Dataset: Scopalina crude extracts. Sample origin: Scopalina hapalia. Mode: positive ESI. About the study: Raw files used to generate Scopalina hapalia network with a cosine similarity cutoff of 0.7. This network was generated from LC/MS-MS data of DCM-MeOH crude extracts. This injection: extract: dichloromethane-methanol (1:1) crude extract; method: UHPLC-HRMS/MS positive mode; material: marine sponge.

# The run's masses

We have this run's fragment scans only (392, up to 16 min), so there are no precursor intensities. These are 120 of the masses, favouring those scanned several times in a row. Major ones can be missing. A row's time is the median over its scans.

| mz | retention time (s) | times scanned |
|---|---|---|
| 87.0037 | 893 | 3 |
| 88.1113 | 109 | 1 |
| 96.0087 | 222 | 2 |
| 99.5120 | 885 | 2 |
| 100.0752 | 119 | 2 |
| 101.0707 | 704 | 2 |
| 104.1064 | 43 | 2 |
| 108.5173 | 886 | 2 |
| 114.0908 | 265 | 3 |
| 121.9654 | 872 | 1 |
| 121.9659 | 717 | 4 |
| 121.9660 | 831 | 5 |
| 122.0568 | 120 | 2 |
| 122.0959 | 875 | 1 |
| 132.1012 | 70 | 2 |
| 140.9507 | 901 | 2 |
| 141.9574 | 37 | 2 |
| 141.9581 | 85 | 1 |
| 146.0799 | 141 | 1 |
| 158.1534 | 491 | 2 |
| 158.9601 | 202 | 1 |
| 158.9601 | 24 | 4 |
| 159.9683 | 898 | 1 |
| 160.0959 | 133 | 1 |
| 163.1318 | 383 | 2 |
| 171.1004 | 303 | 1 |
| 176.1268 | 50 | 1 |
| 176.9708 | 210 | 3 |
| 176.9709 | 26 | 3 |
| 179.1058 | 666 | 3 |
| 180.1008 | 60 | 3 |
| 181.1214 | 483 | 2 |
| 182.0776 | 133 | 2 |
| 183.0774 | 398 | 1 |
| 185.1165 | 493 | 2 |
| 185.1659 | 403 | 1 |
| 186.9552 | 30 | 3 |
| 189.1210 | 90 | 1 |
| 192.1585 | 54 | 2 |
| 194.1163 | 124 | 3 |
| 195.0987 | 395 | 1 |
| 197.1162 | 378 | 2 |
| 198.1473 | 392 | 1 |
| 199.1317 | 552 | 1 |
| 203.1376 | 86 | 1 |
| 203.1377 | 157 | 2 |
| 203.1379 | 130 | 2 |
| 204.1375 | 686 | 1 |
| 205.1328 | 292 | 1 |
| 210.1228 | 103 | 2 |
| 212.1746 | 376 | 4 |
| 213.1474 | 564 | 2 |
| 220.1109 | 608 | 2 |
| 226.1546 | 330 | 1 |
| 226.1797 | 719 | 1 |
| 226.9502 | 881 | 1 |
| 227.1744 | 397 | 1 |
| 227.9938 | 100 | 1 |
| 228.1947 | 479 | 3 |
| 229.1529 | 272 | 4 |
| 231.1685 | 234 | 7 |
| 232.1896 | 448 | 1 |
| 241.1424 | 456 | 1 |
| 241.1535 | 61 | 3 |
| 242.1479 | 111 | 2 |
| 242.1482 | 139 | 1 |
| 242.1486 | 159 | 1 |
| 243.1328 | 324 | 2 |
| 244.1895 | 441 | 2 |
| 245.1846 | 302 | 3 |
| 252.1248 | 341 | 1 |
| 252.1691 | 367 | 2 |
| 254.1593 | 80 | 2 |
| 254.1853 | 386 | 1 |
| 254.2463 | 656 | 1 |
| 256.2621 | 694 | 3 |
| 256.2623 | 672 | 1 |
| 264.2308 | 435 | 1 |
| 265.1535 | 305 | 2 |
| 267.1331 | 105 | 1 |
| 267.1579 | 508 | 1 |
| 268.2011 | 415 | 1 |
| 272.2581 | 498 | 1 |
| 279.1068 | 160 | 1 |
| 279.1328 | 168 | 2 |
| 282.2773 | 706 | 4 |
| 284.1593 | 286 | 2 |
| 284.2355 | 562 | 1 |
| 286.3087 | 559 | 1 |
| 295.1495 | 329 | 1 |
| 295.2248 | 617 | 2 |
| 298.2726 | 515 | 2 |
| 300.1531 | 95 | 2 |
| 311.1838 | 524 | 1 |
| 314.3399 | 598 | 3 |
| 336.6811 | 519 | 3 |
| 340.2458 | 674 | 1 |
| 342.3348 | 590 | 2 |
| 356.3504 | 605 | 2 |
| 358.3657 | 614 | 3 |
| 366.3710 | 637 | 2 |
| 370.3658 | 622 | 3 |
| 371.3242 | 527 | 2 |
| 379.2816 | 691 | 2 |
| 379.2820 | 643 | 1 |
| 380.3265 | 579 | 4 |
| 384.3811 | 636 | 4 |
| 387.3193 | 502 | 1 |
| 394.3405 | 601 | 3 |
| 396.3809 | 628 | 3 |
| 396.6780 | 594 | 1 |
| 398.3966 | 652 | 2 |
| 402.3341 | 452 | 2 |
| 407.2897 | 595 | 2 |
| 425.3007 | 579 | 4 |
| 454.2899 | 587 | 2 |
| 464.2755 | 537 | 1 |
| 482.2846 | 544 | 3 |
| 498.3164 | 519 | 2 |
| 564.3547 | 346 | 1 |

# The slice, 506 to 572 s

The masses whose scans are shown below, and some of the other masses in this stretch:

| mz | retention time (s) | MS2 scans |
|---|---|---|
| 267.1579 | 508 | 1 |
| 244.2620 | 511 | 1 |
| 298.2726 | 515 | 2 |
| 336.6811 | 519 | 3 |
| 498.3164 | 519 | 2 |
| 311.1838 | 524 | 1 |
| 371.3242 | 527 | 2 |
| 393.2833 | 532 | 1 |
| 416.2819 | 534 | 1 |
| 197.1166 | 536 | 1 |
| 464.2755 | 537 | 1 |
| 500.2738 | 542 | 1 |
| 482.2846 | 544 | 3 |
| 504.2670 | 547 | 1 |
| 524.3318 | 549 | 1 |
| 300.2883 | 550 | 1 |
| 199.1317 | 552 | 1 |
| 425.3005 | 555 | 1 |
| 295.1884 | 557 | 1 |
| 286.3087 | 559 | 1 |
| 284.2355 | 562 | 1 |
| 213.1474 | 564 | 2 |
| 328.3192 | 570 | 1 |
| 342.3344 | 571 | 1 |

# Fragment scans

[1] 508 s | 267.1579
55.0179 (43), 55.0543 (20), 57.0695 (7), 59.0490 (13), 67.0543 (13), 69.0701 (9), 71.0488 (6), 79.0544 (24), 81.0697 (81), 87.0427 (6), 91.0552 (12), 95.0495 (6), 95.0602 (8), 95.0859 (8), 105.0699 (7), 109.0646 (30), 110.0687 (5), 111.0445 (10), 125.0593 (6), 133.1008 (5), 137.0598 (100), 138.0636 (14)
Level 3: related to the [M+H]+ ion of 8-hydroxy-2-[(1S)-1-hydroxyheptyl]-2,3,4,6,7,8-hexahydrochromen-5-one, CCCCCCC(O)C1CCC2=C(O1)C(O)CCC2=O, with -CH4 (-16.0313 Da). That gives C15H22O4 ([M+H]+). The link is tentative.
Peak assignments:
55.0179 = C3H3O+
55.0543 = C4H7+
57.0695 = C4H9+
67.0543 = C5H7+
69.0701 = C5H9+ (loss of C10H14O4)
71.0488 = C4H7O+ (loss of C11H16O3)
79.0544 = C6H7+ (loss of C9H16O4)
81.0697 = C6H9+ (loss of C9H14O4)
91.0552 = C7H7+ (loss of C8H16O4)
95.0495 = C6H7O+ (loss of C9H16O3)
95.0859 = C7H11+ (loss of C8H12O4)
105.0699 = C8H9+ (loss of C7H14O4)
109.0646 = C7H9O+ (loss of C8H14O3)
111.0445 = C6H7O2+ (loss of C9H16O2)
125.0593 = C7H9O2+ (loss of C8H14O2)
137.0598 = C8H9O2+ (loss of C7H14O2)

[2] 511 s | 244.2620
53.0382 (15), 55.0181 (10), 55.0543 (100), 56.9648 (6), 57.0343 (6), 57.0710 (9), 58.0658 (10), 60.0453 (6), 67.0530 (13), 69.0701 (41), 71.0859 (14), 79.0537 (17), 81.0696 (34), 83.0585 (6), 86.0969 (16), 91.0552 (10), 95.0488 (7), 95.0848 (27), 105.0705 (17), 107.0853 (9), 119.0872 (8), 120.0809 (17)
Ion formula probably C15H34NO+. (p = 0.86).
Peak assignments:
53.0382 = C4H5+
55.0543 = C4H7+
57.0343 = C3H5O+
58.0658 = C3H8N+ (loss of C12H26O)
60.0453 = C2H6NO+ (loss of C13H28)
69.0701 = C5H9+
71.0859 = C5H11+ (loss of C10H23NO)
81.0696 = C6H9+
86.0969 = C5H12N+ (loss of C10H22O)
95.0848 = C7H11+
Possible structures for C15H33NO [M+H]+ (probability):
13% laurixamine, CCCCCCCCCCCCOCCCN
10% 4-amino-3-methyltetradecan-5-ol, CCCCCCCCCC(O)C(N)C(C)CC
5% 4-amino-2-methyltetradecan-5-ol, CCCCCCCCCC(O)C(N)CC(C)C
72% something else

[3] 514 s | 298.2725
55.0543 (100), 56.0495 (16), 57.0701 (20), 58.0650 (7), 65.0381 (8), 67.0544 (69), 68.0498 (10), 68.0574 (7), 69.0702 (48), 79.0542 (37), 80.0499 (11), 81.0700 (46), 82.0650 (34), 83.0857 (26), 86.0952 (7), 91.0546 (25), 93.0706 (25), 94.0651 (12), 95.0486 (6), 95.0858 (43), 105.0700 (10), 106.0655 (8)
Level 3: related to SPB 18:1;O2, with -H2 (-2.0157 Da). That gives C18H35NO2 ([M+H]+). Suggests two fewer hydrogens (one more ring or double bond). The link is tentative.
Peak assignments:
55.0543 = C4H7+
56.0495 = C3H6N+
57.0701 = C4H9+
65.0381 = C5H5+
67.0544 = C5H7+
68.0498 = C4H6N+
69.0702 = C5H9+
79.0542 = C6H7+
80.0499 = C5H6N+
81.0700 = C6H9+
82.0650 = C5H8N+
83.0857 = C6H11+
91.0546 = C7H7+
93.0706 = C7H9+
94.0651 = C6H8N+
95.0486 = C6H7O+
95.0858 = C7H11+
105.0700 = C8H9+

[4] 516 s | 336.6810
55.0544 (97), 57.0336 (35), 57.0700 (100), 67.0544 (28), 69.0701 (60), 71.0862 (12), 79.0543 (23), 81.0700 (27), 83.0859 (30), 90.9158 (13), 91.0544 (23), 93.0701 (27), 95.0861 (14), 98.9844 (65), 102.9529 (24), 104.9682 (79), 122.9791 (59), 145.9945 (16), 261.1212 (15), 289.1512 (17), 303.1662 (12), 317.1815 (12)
By mass alone: 95.0861 C7H11+, 93.0701 C7H9+, 91.0544 C7H7+, 83.0859 C6H11+, 81.0700 C6H9+, 79.0543 C6H7+, 71.0862 C5H11+, 69.0701 C5H9+, 67.0544 C5H7+, 57.0700 C4H9+, 57.0336 C3H5O+, 55.0544 C4H7+. Commonly read as 91.0544 (benzyl or tropylium), though other structures fit. No formula scored well. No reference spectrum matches.

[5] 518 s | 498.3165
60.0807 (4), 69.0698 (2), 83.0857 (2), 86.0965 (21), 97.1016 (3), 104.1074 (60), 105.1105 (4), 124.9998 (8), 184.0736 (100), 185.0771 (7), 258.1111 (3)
Tentatively the lipid LPC 15:0;O (C23H48NO8P, [M+H]+). (p = 0.87).
Peak assignments:
60.0807 = C3H10N+
86.0965 = C5H12N+
104.1074 = C5H14NO+
124.9998 = C2H6O4P+
184.0736 = C5H15NO4P+

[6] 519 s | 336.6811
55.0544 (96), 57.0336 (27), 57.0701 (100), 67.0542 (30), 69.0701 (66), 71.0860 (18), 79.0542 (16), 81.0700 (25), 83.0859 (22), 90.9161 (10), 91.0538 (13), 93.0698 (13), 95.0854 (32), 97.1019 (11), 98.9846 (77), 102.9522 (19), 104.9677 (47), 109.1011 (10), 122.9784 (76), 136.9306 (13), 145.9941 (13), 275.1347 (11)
By mass alone: 109.1011 C8H13+, 97.1019 C7H13+, 95.0854 C7H11+, 93.0698 C7H9+, 91.0538 C7H7+, 83.0859 C6H11+, 81.0700 C6H9+, 79.0542 C6H7+, 71.0860 C5H11+, 69.0701 C5H9+, 67.0542 C5H7+, 57.0701 C4H9+, 57.0336 C3H5O+, 55.0544 C4H7+. No formula scored well. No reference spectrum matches.

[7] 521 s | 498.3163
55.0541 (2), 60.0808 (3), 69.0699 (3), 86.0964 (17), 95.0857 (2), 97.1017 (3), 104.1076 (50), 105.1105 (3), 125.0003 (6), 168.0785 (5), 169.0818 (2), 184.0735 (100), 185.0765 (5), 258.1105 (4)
Tentatively the lipid LPC 15:0;O (C23H48NO8P, [M+H]+). (p = 0.87).
Peak assignments:
86.0964 = C5H12N+
104.1076 = C5H14NO+
125.0003 = C2H6O4P+
168.0785 = C5H15NO3P+
184.0735 = C5H15NO4P+

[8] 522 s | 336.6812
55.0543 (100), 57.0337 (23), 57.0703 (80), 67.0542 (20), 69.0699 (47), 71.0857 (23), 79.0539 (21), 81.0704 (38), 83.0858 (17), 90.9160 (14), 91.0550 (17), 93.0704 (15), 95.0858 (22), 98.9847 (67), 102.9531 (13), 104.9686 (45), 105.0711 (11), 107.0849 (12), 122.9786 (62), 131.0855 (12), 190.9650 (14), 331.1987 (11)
By mass alone: 131.0855 C10H11+, 95.0858 C7H11+, 93.0704 C7H9+, 91.0550 C7H7+, 83.0858 C6H11+, 81.0704 C6H9+, 79.0539 C6H7+, 71.0857 C5H11+, 69.0699 C5H9+, 67.0542 C5H7+, 57.0703 C4H9+, 57.0337 C3H5O+, 55.0543 C4H7+. Commonly read as 91.0550 (benzyl or tropylium), though other structures fit. No formula scored well. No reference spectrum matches.

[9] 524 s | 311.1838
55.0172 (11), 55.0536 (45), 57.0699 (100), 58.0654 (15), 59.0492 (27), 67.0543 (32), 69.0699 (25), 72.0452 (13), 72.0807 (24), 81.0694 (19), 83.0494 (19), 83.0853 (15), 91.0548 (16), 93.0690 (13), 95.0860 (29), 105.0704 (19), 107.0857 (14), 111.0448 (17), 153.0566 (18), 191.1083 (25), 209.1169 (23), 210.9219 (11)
Ion formula probably C17H27O5+. This spectrum alone may not be enough to confirm it. (p = 0.70).
Peak assignments:
55.0172 = C3H3O+
55.0536 = C4H7+
57.0699 = C4H9+
59.0492 = C3H7O+
67.0543 = C5H7+
69.0699 = C5H9+
81.0694 = C6H9+
83.0494 = C5H7O+
83.0853 = C6H11+
91.0548 = C7H7+
95.0860 = C7H11+
105.0704 = C8H9+
107.0857 = C8H11+
111.0448 = C6H7O2+
209.1169 = C12H17O3+ (loss of C5H10O2)

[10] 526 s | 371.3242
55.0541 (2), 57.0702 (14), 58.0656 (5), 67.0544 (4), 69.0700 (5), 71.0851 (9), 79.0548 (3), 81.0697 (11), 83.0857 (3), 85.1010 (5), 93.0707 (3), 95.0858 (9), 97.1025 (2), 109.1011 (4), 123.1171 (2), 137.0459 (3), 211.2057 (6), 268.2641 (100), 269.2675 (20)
[M]+ of C21H43N2O3. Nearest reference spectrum Myristamidopropyl betaine, CCCCCCCCCCCCCC(=O)NCCC[N+](C)(C)CC(=O)O; the fit is partial, so an isomer is as likely. The spectrum does not place double bonds or branches.
Peak assignments:
55.0541 = C4H7+
57.0702 = C4H9+
67.0544 = C5H7+
69.0700 = C5H9+
71.0851 = C5H11+
81.0697 = C6H9+
83.0857 = C6H11+
85.1010 = C6H13+
95.0858 = C7H11+
109.1011 = C8H13+
123.1171 = C9H15+
268.2641 = C17H34NO+ (loss of C4H9NO2)

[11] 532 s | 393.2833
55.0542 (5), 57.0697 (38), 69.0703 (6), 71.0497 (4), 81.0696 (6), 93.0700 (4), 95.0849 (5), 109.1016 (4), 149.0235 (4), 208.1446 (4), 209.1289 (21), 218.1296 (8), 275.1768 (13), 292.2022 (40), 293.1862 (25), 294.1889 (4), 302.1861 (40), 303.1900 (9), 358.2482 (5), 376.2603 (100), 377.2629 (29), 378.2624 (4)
Tentatively CC(C)(C)C(=O)Nc1cc(NC(=O)C(C)(C)C)cc(NC(=O)C(C)(C)C)c1 (C21H33N3O3, [M+NH4]+). (p = 0.63). Likely class: Benzene and substituted derivatives.
Peak assignments:
55.0542 = C4H7+
57.0697 = C4H9+
69.0703 = C5H9+
81.0696 = C6H9+
95.0849 = C7H11+
209.1289 = C11H17N2O2+ (loss of C10H20N2O)
218.1296 = C12H16N3O+ (loss of C9H21NO2)
275.1768 = C16H23N2O2+ (loss of C5H14N2O)
292.2022 = C16H26N3O2+ (loss of C5H11NO)
293.1862 = C16H25N2O3+ (loss of C5H12N2)
358.2482 = C21H32N3O2+ (loss of H2O + NH3)
376.2603 = C21H34N3O3+ (loss of NH3)
Possible structures for C21H33N3O3 [M+NH4]+ (probability):
63% CC(C)(C)C(=O)Nc1cc(NC(=O)C(C)(C)C)cc(NC(=O)C(C)(C)C)c1
5% N-[3,5-bis(2-methylbutanoylamino)phenyl]-2-methylbutanamide, CCC(C)C(=O)Nc1cc(NC(=O)C(C)CC)cc(NC(=O)C(C)CC)c1
32% something else

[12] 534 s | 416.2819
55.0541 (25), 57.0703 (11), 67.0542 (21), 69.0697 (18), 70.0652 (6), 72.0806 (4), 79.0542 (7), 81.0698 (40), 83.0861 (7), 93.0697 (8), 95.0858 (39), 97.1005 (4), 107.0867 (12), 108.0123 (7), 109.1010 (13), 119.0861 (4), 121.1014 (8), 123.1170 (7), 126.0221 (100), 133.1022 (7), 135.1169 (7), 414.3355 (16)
Likely formula C22H41NO4S ([M+H]+, ion C22H42NO4S+). (p = 0.76). Likely class: Fatty Acyls.
Peak assignments:
55.0541 = C4H7+
57.0703 = C4H9+
67.0542 = C5H7+
69.0697 = C5H9+
70.0652 = C4H8N+
72.0806 = C4H10N+
79.0542 = C6H7+
81.0698 = C6H9+
83.0861 = C6H11+
93.0697 = C7H9+
95.0858 = C7H11+
97.1005 = C7H13+
108.0123 = C2H6NO2S+
109.1010 = C8H13+
119.0861 = C9H11+
121.1014 = C9H13+
123.1170 = C9H15+
126.0221 = C2H8NO3S+
133.1022 = C10H13+
135.1169 = C10H15+

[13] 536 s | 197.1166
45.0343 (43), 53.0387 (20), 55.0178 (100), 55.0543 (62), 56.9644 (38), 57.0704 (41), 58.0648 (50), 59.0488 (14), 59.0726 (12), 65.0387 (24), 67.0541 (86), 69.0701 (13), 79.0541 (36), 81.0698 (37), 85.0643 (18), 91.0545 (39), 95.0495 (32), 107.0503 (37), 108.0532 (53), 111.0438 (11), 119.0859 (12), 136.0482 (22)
Ion formula probably C11H17O3+. (p = 0.63).
Peak assignments:
45.0343 = C2H5O+ (loss of C9H12O2)
53.0387 = C4H5+ (loss of C7H12O3)
55.0178 = C3H3O+ (loss of C8H14O2)
55.0543 = C4H7+ (loss of C7H10O3)
57.0704 = C4H9+ (loss of C7H8O3)
59.0488 = C3H7O+ (loss of C8H10O2)
65.0387 = C5H5+ (loss of C6H12O3)
67.0541 = C5H7+ (loss of C6H10O3)
69.0701 = C5H9+ (loss of C6H8O3)
79.0541 = C6H7+ (loss of C5H10O3)
81.0698 = C6H9+ (loss of C5H8O3)
85.0643 = C5H9O+ (loss of C6H8O2)
91.0545 = C7H7+ (loss of C4H10O3)
95.0495 = C6H7O+ (loss of C5H10O2)
107.0503 = C7H7O+ (loss of C4H10O2)
111.0438 = C6H7O2+ (loss of C5H10O)
119.0859 = C9H11+ (loss of C2H6O3)

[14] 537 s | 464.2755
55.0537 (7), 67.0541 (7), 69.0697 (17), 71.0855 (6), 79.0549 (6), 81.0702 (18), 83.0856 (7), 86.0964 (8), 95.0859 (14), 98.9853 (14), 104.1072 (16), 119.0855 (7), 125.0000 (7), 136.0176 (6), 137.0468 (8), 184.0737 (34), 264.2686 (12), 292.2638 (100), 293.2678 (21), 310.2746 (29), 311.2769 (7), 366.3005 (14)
lysophosphatidylcholine; LPC 14:2; C22H42NO7P; [M+H]+.
Peak assignments:
55.0537 = C4H7+
67.0541 = C5H7+
69.0697 = C5H9+
71.0855 = C5H11+
79.0549 = C6H7+
81.0702 = C6H9+
83.0856 = C6H11+
86.0964 = C5H12N+
95.0859 = C7H11+
104.1072 = C5H14NO+
119.0855 = C9H11+
125.0000 = C2H6O4P+
184.0737 = C5H15NO4P+
264.2686 = C18H34N+
292.2638 = C19H34NO+ (loss of C3H9O6P)
310.2746 = C19H36NO2+ (loss of C3H7O5P)
366.3005 = C22H40NO3+ (loss of H3PO4)

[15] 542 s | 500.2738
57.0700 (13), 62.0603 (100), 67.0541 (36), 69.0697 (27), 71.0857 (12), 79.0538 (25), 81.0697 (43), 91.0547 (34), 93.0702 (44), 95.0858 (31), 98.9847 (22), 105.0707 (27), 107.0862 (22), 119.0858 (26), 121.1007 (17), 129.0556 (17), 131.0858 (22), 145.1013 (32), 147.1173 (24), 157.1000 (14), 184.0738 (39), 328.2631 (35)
Composition C25H43NO7P+; not identified further. (p = 1.00). Likely class: Glycerophospholipids.
Peak assignments:
57.0700 = C4H9+
62.0603 = C2H8NO+
67.0541 = C5H7+
69.0697 = C5H9+
71.0857 = C5H11+
79.0538 = C6H7+
81.0697 = C6H9+
91.0547 = C7H7+
93.0702 = C7H9+
95.0858 = C7H11+
98.9847 = H4O4P+
105.0707 = C8H9+
107.0862 = C8H11+
119.0858 = C9H11+
121.1007 = C9H13+
129.0556 = C6H9O3+
131.0858 = C10H11+
145.1013 = C11H13+
147.1173 = C11H15+
184.0738 = C5H15NO4P+
328.2631 = C22H34NO+ (loss of C3H9O6P)

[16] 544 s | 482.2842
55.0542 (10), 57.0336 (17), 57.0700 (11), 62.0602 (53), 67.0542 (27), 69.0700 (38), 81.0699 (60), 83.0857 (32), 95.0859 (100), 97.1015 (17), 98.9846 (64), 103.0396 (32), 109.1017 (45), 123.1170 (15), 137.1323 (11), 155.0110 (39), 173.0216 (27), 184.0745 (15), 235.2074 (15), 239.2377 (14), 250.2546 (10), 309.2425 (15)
Composition C22H45NO8P+; not identified further. (p = 0.98). Likely class: Glycerophospholipids.
Peak assignments:
55.0542 = C4H7+
57.0336 = C3H5O+
57.0700 = C4H9+
62.0602 = C2H8NO+
67.0542 = C5H7+
69.0700 = C5H9+
81.0699 = C6H9+
83.0857 = C6H11+
95.0859 = C7H11+
97.1015 = C7H13+
98.9846 = H4O4P+
103.0396 = C4H7O3+
109.1017 = C8H13+
123.1170 = C9H15+
137.1323 = C10H17+
155.0110 = C3H8O5P+
173.0216 = C3H10O6P+
184.0745 = C5H15NO4P+
239.2377 = C16H31O+
309.2425 = C19H33O3+

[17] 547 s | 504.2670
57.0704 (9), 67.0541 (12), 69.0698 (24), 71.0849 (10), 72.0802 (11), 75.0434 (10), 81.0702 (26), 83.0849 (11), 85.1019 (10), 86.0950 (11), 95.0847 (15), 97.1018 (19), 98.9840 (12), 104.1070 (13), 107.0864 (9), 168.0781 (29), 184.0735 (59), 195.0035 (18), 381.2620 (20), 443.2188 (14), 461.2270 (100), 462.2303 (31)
Ion formula probably C22H44NNaO8P+. (p = 0.58).
Peak assignments:
57.0704 = C4H9+
67.0541 = C5H7+
69.0698 = C5H9+
71.0849 = C5H11+
72.0802 = C4H10N+
75.0434 = C3H7O2+
81.0702 = C6H9+
83.0849 = C6H11+
85.1019 = C6H13+
95.0847 = C7H11+
97.1018 = C7H13+
104.1070 = C5H14NO+
107.0864 = C8H11+
195.0035 = C3H9NaO6P+
381.2620 = C20H38NaO5+ (loss of C2H6NO3P)
443.2188 = C20H37NaO7P+ (loss of C2H7NO)
461.2270 = C20H39NaO8P+ (loss of C2H5N)

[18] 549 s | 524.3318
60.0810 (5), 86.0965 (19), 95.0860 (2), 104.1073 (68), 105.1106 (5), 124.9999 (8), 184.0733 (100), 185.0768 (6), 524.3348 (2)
Likely formula C25H50NO8P ([M+H]+, ion C25H51NO8P+). (p = 0.98). Likely class: Glycerophospholipids.
Peak assignments:
60.0810 = C3H10N+
86.0965 = C5H12N+
104.1073 = C5H14NO+
124.9999 = C2H6O4P+
184.0733 = C5H15NO4P+
524.3348 = C25H51NO8P+ (precursor)

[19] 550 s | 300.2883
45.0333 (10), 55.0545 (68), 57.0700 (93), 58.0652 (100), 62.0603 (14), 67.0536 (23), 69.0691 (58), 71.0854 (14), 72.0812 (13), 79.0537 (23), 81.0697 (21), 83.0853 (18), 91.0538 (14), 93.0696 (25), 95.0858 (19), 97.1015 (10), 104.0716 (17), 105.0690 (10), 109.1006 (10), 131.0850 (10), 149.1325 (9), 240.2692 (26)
Likely formula C18H37NO2 ([M+H]+, ion C18H38NO2+). (p = 0.84).
Peak assignments:
45.0333 = C2H5O+
55.0545 = C4H7+
57.0700 = C4H9+
58.0652 = C3H8N+
62.0603 = C2H8NO+
67.0536 = C5H7+
69.0691 = C5H9+
71.0854 = C5H11+
72.0812 = C4H10N+
79.0537 = C6H7+
81.0697 = C6H9+
83.0853 = C6H11+
91.0538 = C7H7+
93.0696 = C7H9+
95.0858 = C7H11+
97.1015 = C7H13+
104.0716 = C4H10NO2+ (loss of C14H28)
105.0690 = C8H9+
109.1006 = C8H13+
149.1325 = C11H17+
240.2692 = C16H34N+ (loss of C2H4O2)

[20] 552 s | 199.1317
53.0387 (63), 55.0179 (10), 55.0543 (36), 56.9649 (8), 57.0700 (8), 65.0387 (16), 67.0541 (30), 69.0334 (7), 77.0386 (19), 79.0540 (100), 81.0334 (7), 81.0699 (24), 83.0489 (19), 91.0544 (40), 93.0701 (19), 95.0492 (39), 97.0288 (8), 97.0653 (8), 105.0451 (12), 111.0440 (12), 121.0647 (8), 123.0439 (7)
Composition C11H19O3+; not identified further. (p = 1.00).
Peak assignments:
53.0387 = C4H5+ (loss of C7H14O3)
55.0179 = C3H3O+ (loss of C8H16O2)
55.0543 = C4H7+ (loss of C7H12O3)
57.0700 = C4H9+ (loss of C7H10O3)
65.0387 = C5H5+ (loss of C6H14O3)
67.0541 = C5H7+ (loss of C6H12O3)
69.0334 = C4H5O+ (loss of C7H14O2)
77.0386 = C6H5+
79.0540 = C6H7+ (loss of C5H12O3)
81.0334 = C5H5O+ (loss of C6H14O2)
81.0699 = C6H9+ (loss of C5H10O3)
83.0489 = C5H7O+ (loss of C6H12O2)
91.0544 = C7H7+
93.0701 = C7H9+ (loss of C4H10O3)
95.0492 = C6H7O+ (loss of C5H12O2)
97.0288 = C5H5O2+ (loss of C6H14O)
97.0653 = C6H9O+ (loss of C5H10O2)
111.0440 = C6H7O2+ (loss of C5H12O)
121.0647 = C8H9O+

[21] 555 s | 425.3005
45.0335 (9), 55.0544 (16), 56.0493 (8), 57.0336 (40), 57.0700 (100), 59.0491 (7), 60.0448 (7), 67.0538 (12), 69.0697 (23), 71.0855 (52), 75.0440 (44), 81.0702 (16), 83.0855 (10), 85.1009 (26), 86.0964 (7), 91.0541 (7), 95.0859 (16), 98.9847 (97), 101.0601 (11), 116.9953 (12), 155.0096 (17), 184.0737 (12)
Likely the lipid LPA O-18:0 (C21H45O6P, [M+H]+). (p = 0.75).
Peak assignments:
45.0335 = C2H5O+
55.0544 = C4H7+
57.0336 = C3H5O+
57.0700 = C4H9+
59.0491 = C3H7O+
67.0538 = C5H7+
69.0697 = C5H9+
71.0855 = C5H11+
75.0440 = C3H7O2+
81.0702 = C6H9+
83.0855 = C6H11+
85.1009 = C6H13+
91.0541 = C7H7+
95.0859 = C7H11+
98.9847 = H4O4P+
101.0601 = C5H9O2+
155.0096 = C3H8O5P+

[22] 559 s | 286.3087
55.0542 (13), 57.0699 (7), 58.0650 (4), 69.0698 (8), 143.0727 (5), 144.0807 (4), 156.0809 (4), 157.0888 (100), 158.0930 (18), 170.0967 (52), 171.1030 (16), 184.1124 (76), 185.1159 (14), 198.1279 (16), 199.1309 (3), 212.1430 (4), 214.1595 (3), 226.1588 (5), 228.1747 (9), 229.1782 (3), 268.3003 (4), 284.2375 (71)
Ion formula probably C18H40NO+. Much of the strong signal is not assigned to this ion.

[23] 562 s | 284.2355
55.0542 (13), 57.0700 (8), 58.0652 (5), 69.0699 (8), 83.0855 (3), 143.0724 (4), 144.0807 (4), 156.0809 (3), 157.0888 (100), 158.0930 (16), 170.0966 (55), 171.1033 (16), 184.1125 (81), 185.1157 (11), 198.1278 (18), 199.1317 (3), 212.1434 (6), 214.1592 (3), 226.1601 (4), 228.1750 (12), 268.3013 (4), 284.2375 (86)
Likely formula C20H29N ([M+H]+, ion C20H30N+). (p = 0.86). Likely class: Quinolines and derivatives.
Peak assignments:
55.0542 = C4H7+
57.0700 = C4H9+
58.0652 = C3H8N+
69.0699 = C5H9+
144.0807 = C10H10N+ (loss of C10H20)
157.0888 = C11H11N+•
170.0966 = C12H12N+ (loss of C8H18)
184.1125 = C13H14N+ (loss of C7H16)
198.1278 = C14H16N+ (loss of C6H14)
212.1434 = C15H18N+ (loss of C5H12)
226.1601 = C16H20N+ (loss of C4H10)
228.1750 = C16H22N+ (loss of C4H8)
284.2375 = C20H30N+ (precursor)

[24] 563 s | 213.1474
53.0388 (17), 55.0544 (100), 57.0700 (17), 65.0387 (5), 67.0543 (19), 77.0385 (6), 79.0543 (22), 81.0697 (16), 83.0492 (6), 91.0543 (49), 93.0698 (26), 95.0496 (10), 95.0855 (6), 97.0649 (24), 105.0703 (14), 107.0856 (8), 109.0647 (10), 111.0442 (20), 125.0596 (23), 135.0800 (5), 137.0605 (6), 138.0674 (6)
Likely formula C12H20O3 ([M+H]+, ion C12H21O3+). (p = 0.97).
Peak assignments:
53.0388 = C4H5+ (loss of C8H16O3)
55.0544 = C4H7+ (loss of C8H14O3)
57.0700 = C4H9+ (loss of C8H12O3)
65.0387 = C5H5+ (loss of C7H16O3)
67.0543 = C5H7+ (loss of C7H14O3)
77.0385 = C6H5+
79.0543 = C6H7+ (loss of C6H14O3)
81.0697 = C6H9+ (loss of C6H12O3)
83.0492 = C5H7O+ (loss of C7H14O2)
91.0543 = C7H7+
93.0698 = C7H9+ (loss of C5H12O3)
95.0496 = C6H7O+ (loss of C6H14O2)
95.0855 = C7H11+ (loss of C5H10O3)
97.0649 = C6H9O+ (loss of C6H12O2)
105.0703 = C8H9+
107.0856 = C8H11+ (loss of C4H10O3)
109.0647 = C7H9O+ (loss of C5H12O2)
111.0442 = C6H7O2+ (loss of C6H14O)
125.0596 = C7H9O2+ (loss of C5H12O)
135.0800 = C9H11O+

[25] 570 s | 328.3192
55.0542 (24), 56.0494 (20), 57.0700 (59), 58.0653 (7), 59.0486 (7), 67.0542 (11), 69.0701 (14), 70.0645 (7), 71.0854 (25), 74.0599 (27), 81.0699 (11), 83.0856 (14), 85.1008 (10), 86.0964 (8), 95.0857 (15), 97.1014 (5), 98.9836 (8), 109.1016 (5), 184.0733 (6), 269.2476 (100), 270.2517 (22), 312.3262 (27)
Likely formula C20H42NO2 ([M]+, ion C20H42NO2+). (p = 0.77).
Peak assignments:
55.0542 = C4H7+
56.0494 = C3H6N+
57.0700 = C4H9+
58.0653 = C3H8N+
59.0486 = C3H7O+
67.0542 = C5H7+
69.0701 = C5H9+
70.0645 = C4H8N+
71.0854 = C5H11+
74.0599 = C3H8NO+
81.0699 = C6H9+
83.0856 = C6H11+
85.1008 = C6H13+
86.0964 = C5H12N+
95.0857 = C7H11+
97.1014 = C7H13+
109.1016 = C8H13+
269.2476 = C17H33O2+ (loss of C3H9N)
Possible structures for C20H42NO2 [M]+ (probability):
33% trimethyl(2-pentadecanoyloxyethyl)azanium, CCCCCCCCCCCCCCC(=O)OCC[N+](C)(C)C
67% something else

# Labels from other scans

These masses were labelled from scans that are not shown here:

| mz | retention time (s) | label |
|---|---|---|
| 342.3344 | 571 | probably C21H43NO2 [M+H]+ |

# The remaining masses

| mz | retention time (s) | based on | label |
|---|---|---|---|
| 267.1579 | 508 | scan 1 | probably C15H22O4 [M+H]+ |
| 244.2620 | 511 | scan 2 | tentatively C15H34NO+ |
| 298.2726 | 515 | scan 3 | probably C18H35NO2 [M+H]+ |
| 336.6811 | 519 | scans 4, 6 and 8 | no label |
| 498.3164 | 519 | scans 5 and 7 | tentatively LPC 15:0;O, C23H48NO8P [M+H]+ |
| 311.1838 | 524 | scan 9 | tentatively C17H27O5+ |
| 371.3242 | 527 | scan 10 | tentatively Myristamidopropyl betaine or an isomer, C21H43N2O3 [M]+, usually a lab contaminant |
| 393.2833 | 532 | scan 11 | tentatively CC(C)(C)C(=O)Nc1cc(NC(=O)C(C)(C)C)cc(NC(=O)C(C)(C)C)c1, C21H33N3O3 [M+NH4]+, usually a lab contaminant |
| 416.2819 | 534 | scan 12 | probably C22H41NO4S [M+H]+ |
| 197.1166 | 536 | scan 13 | tentatively C11H17O3+ |
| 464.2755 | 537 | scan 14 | LPC 14:2, C22H42NO7P [M+H]+ |
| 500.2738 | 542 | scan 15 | C25H43NO7P+ |
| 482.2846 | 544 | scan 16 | C22H45NO8P+ |
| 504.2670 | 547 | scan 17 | tentatively C22H44NNaO8P+ |
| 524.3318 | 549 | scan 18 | probably C25H50NO8P [M+H]+ |
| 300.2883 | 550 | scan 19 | probably C18H37NO2 [M+H]+ |
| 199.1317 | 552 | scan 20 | C11H19O3+ |
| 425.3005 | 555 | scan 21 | likely LPA O-18:0, C21H45O6P [M+H]+ |
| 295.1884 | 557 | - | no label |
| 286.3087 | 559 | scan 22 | tentatively C18H40NO+ (the spectrum may be mixed) |
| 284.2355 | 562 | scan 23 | probably C20H29N [M+H]+ |
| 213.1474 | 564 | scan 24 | probably C12H20O3 [M+H]+ |
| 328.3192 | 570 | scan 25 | probably C20H42NO2 [M]+ |